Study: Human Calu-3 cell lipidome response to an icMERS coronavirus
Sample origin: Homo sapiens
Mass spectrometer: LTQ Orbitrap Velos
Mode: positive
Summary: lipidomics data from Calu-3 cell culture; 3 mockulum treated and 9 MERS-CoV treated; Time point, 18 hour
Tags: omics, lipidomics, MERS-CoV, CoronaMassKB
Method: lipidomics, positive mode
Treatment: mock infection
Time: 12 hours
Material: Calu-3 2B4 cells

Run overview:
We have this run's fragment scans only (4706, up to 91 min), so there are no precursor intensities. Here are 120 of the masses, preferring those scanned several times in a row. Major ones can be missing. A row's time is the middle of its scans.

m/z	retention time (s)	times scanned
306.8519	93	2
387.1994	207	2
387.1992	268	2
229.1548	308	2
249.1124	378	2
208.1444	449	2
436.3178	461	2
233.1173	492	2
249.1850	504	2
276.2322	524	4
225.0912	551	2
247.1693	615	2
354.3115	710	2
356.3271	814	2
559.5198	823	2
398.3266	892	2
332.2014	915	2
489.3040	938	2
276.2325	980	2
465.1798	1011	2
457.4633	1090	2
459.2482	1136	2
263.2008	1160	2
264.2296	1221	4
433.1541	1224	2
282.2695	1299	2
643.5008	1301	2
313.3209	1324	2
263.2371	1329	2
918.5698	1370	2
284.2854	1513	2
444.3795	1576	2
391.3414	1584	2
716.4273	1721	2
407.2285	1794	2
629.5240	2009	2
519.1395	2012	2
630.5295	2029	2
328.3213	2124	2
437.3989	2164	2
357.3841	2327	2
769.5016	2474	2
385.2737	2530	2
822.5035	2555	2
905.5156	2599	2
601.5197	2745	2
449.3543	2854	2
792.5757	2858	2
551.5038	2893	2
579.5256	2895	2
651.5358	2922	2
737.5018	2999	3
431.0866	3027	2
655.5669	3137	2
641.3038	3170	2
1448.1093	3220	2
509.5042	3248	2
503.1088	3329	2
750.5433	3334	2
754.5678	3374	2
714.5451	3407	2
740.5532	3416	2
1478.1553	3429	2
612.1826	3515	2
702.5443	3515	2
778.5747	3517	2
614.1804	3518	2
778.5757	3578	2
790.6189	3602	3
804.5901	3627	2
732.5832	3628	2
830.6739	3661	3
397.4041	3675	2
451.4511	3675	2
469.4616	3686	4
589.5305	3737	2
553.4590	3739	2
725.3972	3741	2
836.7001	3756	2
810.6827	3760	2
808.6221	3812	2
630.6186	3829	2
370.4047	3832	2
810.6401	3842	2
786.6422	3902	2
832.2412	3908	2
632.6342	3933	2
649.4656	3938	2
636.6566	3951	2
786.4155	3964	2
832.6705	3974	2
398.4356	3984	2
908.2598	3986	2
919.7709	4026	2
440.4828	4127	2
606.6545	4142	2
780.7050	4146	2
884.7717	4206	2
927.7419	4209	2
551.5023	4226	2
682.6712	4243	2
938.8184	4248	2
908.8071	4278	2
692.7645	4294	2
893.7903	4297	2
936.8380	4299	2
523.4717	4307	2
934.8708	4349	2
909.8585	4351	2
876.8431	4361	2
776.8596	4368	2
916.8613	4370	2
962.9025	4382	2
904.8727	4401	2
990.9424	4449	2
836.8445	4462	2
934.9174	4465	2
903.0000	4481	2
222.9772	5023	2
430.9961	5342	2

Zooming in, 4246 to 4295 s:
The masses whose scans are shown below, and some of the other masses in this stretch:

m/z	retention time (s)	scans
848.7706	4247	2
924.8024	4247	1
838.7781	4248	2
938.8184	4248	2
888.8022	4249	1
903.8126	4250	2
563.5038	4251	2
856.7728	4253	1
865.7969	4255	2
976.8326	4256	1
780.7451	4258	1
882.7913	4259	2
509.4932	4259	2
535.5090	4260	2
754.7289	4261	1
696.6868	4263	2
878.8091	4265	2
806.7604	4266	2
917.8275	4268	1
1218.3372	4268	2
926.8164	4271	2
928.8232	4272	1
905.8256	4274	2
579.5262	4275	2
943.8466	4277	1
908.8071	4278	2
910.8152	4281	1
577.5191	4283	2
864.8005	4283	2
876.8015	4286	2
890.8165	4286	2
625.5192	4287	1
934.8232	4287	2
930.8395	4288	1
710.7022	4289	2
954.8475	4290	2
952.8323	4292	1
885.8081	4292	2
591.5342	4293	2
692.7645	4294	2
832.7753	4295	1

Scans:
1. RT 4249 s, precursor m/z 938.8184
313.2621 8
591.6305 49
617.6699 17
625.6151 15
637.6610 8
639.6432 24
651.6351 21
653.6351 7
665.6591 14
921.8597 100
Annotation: Best ion formula, uncertain: C60H108NO6+.

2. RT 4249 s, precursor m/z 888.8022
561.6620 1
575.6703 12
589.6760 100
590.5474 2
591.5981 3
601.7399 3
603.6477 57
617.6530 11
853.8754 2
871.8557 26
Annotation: The ion is C56H106NO6+. This scan alone may not settle the call.

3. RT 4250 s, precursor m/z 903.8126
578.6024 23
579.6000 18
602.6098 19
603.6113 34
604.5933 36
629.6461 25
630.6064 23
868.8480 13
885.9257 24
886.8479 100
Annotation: Best ion formula, uncertain: C56H107N2O6+. This ion alone may not settle the call.

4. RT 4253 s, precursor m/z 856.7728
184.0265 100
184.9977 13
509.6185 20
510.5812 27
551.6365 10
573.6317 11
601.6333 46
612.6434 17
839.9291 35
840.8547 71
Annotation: Best ion formula, uncertain: C55H102NO5+. This scan alone may not settle the call. Much of the strong signal is not assigned to this ion.

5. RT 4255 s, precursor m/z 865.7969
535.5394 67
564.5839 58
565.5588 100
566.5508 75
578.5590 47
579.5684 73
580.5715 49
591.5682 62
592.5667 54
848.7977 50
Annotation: Best ion formula, uncertain: C53H105N2O6+. This ion alone may not settle the call.

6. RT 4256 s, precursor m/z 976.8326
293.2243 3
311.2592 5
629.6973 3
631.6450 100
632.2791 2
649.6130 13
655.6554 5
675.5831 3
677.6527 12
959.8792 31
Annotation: Best ion formula, uncertain: C63H110NO6+.

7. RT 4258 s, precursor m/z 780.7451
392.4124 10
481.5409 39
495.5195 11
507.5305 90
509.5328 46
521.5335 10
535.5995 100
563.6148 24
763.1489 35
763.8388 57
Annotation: Best ion formula, uncertain: C49H98NO5+.

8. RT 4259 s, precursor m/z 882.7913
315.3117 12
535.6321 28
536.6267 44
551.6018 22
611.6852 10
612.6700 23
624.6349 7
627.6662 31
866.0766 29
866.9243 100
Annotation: Best ion formula, uncertain: C57H104NO5+. This scan alone may not settle the call. Much of the strong signal is not assigned to this ion.

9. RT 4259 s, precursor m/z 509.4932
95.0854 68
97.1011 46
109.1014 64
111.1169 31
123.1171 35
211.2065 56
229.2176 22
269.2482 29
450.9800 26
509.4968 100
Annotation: Formula C33H64O3 ([M+H]+), rings plus double bonds: 2. No structure assigned.
Peak assignments:
509.4968 = C33H65O3+ precursor
269.2482 = C17H33O2+
229.2176 = C14H29O2+
211.2065 = C14H27O+
123.1171 = C9H15+
111.1169 = C8H15+
109.1014 = C8H13+
97.1011 = C7H13+
95.0854 = C7H11+

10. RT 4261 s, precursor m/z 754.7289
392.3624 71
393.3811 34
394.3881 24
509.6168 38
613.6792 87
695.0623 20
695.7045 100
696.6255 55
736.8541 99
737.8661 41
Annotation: Best ion formula, uncertain: C47H96NO5+. This scan alone may not settle the call.

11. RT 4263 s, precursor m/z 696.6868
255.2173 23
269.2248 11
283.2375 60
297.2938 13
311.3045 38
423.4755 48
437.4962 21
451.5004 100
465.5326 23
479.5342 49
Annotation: Best ion formula, uncertain: C44H90NO4+.

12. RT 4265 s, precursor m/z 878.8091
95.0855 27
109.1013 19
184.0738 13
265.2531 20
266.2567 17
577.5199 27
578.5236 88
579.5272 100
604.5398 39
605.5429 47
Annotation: Fragments with one fitting formula: 109.1013 C8H13+, 95.0855 C7H11+.

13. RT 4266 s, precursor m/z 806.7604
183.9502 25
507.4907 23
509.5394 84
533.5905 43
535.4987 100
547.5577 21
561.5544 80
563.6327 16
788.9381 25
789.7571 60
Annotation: Best ion formula, uncertain: C51H100NO5+.

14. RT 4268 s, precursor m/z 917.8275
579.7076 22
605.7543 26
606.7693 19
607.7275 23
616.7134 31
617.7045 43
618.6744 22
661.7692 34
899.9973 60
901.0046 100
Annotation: Best ion formula, uncertain: C57H109N2O6+. This scan alone may not settle the call.

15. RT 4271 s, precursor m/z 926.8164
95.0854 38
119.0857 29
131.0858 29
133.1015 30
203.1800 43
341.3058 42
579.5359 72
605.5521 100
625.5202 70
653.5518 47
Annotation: Lipid: TG 56:5 (C59H104O6, [M+NH4]+).
Peak assignments:
653.5518 = C43H73O4+
625.5202 = C41H69O4+
605.5521 = C39H73O4+
579.5359 = C37H71O4+
341.3058 = C21H41O3+
203.1800 = C15H23+
133.1015 = C10H13+
131.0858 = C10H11+
119.0857 = C9H11+
95.0854 = C7H11+

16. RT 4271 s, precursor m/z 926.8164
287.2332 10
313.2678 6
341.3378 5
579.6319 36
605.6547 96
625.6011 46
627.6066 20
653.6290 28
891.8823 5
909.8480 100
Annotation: The ion is C59H108NO6+. This scan alone may not settle the call.

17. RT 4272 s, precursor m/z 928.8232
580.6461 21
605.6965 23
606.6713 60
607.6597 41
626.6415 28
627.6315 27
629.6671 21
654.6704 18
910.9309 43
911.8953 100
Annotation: The ion is C59H108NO6+. The selected precursor is its M+2 isotope peak.

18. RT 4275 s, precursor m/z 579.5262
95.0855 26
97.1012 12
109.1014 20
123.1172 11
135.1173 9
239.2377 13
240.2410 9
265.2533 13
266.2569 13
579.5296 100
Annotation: Fragments with one fitting formula: 135.1173 C10H15+, 123.1172 C9H15+, 109.1014 C8H13+, 97.1012 C7H13+, 95.0855 C7H11+. Formula candidates: C39H67N2O+, score 0.13.

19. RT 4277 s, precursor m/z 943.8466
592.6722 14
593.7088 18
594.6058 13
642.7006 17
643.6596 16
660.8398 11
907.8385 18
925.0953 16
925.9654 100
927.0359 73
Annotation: Best ion formula, uncertain: C59H111N2O6+. This ion alone may not settle the call.

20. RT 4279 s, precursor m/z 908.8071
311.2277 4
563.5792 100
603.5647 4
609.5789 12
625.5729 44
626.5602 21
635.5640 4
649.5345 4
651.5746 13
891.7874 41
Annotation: Best ion formula, uncertain: C59H106NO5+. This ion alone may not settle the call.

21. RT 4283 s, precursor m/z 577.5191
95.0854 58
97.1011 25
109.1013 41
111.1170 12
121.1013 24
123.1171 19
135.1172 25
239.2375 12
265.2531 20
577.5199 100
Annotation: The ion is C37H69O4+. Estimated probability 1.00.
Peak assignments:
577.5199 = C37H69O4+ precursor
265.2531 = C18H33O+
239.2375 = C16H31O+
135.1172 = C10H15+
123.1171 = C9H15+
121.1013 = C9H13+
111.1170 = C8H15+
109.1013 = C8H13+
97.1011 = C7H13+
95.0854 = C7H11+

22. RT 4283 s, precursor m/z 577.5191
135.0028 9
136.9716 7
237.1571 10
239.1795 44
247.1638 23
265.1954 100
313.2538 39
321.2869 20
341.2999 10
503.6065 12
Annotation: Best ion formula, uncertain: C37H69O4+. Estimated probability 0.78.
Peak assignments:
313.2538 = C22H33O+
265.1954 = C20H25+
239.1795 = C18H23+

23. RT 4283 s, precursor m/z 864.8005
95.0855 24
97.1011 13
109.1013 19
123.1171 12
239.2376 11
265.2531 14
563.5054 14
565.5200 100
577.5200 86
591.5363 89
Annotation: triacylglycerol; TG 51:1; C54H102O6; [M+NH4]+. Sum composition; the individual chains are not resolved.
Peak assignments:
591.5363 = C38H71O4+
577.5200 = C37H69O4+
565.5200 = C36H69O4+
563.5054 = C36H67O4+
265.2531 = C18H33O+
239.2376 = C16H31O+
123.1171 = C9H15+
109.1013 = C8H13+
97.1011 = C7H13+
95.0855 = C7H11+

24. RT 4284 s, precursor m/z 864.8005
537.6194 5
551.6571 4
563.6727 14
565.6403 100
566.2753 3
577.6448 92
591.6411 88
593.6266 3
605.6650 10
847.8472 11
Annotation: Best ion formula, uncertain: C54H106NO6+. This scan alone may not settle the call.

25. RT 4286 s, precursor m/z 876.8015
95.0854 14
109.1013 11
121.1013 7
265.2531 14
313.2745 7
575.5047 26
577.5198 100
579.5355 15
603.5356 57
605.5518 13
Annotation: [M+NH4]+ of TG 52:2, C55H102O6 (rule-based lipid annotation).
Peak assignments:
605.5518 = C39H73O4+
603.5356 = C39H71O4+
579.5355 = C37H71O4+
577.5198 = C37H69O4+
575.5047 = C37H67O4+
313.2745 = C19H37O3+
265.2531 = C18H33O+
121.1013 = C9H13+
109.1013 = C8H13+
95.0854 = C7H11+

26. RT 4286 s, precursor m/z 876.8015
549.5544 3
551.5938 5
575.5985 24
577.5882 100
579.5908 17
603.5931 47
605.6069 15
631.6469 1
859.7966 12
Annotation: The ion is C55H106NO6+. This scan alone may not settle the call.

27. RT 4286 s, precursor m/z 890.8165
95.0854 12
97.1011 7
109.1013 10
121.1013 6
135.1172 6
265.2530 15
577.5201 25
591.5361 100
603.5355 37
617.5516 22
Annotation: Level 3: TG 53:2 | C56H104O6 | [M+NH4]+.
Peak assignments:
617.5516 = C40H73O4+
603.5355 = C39H71O4+
591.5361 = C38H71O4+
577.5201 = C37H69O4+
265.2530 = C18H33O+
135.1172 = C10H15+
121.1013 = C9H13+
109.1013 = C8H13+
97.1011 = C7H13+
95.0854 = C7H11+

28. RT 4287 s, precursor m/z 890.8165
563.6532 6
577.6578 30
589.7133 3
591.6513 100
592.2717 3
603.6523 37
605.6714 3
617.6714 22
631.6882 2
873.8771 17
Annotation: The ion is C56H108NO6+. This scan alone may not settle the call.

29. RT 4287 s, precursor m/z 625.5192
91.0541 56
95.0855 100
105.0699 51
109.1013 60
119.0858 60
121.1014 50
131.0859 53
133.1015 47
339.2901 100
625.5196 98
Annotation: Ion C41H69O4+, likely [M+H-H2O]+ of C41H70O5; structure open. Estimated probability 0.98.
Peak assignments:
625.5196 = C41H69O4+ precursor
339.2901 = C21H39O3+
133.1015 = C10H13+
131.0859 = C10H11+
121.1014 = C9H13+
119.0858 = C9H11+
109.1013 = C8H13+
105.0699 = C8H9+
95.0855 = C7H11+
91.0541 = C7H7+

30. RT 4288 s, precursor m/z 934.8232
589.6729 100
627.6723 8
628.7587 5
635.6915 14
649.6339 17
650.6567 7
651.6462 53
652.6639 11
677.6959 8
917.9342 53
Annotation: Best ion formula, uncertain: C61H108NO5+.

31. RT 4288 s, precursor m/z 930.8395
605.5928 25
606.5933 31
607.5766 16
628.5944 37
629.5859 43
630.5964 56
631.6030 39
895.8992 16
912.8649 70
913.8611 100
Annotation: Best ion formula, uncertain: C59H110NO6+. The selected precursor is its M+2 isotope peak.

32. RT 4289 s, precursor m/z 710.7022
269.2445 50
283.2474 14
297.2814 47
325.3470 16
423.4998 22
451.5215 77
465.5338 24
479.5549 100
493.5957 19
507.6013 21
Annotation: Best ion formula, uncertain: C45H92NO4+.

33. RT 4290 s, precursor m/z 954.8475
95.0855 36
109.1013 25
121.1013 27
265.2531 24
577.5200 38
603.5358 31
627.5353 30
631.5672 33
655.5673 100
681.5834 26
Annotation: Lipid: TG 58:5 (C61H108O6, [M+NH4]+). Sum composition; the individual chains are not resolved.
Peak assignments:
681.5834 = C45H77O4+
655.5673 = C43H75O4+
631.5672 = C41H75O4+
627.5353 = C41H71O4+
603.5358 = C39H71O4+
577.5200 = C37H69O4+
265.2531 = C18H33O+
121.1013 = C9H13+
109.1013 = C8H13+
95.0855 = C7H11+

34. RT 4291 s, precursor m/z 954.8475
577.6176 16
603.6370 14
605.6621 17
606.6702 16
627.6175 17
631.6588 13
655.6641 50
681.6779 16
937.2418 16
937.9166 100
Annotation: Best ion formula, uncertain: C61H112NO6+.

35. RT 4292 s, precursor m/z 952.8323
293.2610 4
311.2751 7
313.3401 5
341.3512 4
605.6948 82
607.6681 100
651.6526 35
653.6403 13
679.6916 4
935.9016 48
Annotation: Best ion formula, uncertain: C61H110NO6+.

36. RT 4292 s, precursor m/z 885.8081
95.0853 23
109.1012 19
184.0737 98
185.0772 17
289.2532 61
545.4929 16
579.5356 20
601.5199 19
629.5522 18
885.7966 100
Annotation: Fragments with one fitting formula: 109.1012 C8H13+, 95.0853 C7H11+.

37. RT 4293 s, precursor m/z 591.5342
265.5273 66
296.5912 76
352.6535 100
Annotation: The ion is C38H71O4+. This scan alone may not settle the call.

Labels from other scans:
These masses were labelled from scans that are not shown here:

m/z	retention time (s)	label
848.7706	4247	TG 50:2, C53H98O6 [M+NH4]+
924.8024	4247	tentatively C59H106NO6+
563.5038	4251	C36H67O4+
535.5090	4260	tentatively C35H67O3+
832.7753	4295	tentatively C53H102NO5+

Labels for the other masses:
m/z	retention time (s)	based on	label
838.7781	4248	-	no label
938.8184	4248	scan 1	tentatively C60H108NO6+
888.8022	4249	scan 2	probably C56H106NO6+
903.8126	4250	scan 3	tentatively C56H107N2O6+
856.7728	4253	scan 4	tentatively C55H102NO5+ (the spectrum may be mixed)
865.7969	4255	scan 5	tentatively C53H105N2O6+
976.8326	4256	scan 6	tentatively C63H110NO6+
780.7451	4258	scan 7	tentatively C49H98NO5+
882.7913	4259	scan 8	tentatively C57H104NO5+ (the spectrum may be mixed)
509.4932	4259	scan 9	probably C33H64O3 [M+H]+
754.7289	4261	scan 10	tentatively C47H96NO5+
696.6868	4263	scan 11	tentatively C44H90NO4+
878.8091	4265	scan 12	no label
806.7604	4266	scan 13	tentatively C51H100NO5+
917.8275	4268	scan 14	tentatively C57H109N2O6+
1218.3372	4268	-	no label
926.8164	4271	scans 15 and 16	TG 56:5, C59H104O6 [M+NH4]+
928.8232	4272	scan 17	perhaps an isotope peak of C59H108NO6+
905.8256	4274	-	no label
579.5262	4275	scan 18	no label
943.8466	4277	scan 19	tentatively C59H111N2O6+
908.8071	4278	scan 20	tentatively C59H106NO5+
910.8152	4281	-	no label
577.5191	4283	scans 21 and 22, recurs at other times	C37H69O4+ (perhaps background, or a peak's tail)
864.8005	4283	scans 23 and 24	TG 51:1, C54H102O6 [M+NH4]+
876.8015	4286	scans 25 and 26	TG 52:2, C55H102O6 [M+NH4]+
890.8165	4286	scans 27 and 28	TG 53:2, C56H104O6 [M+NH4]+
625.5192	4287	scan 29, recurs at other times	probably C41H70O5 [M+H-H2O]+ (perhaps background, or a peak's tail)
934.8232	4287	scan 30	tentatively C61H108NO5+
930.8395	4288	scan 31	perhaps an isotope peak of C59H110NO6+
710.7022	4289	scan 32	tentatively C45H92NO4+
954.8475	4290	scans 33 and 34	TG 58:5, C61H108O6 [M+NH4]+
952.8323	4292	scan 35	tentatively C61H110NO6+
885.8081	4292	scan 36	no label
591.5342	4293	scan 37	probably C38H71O4+
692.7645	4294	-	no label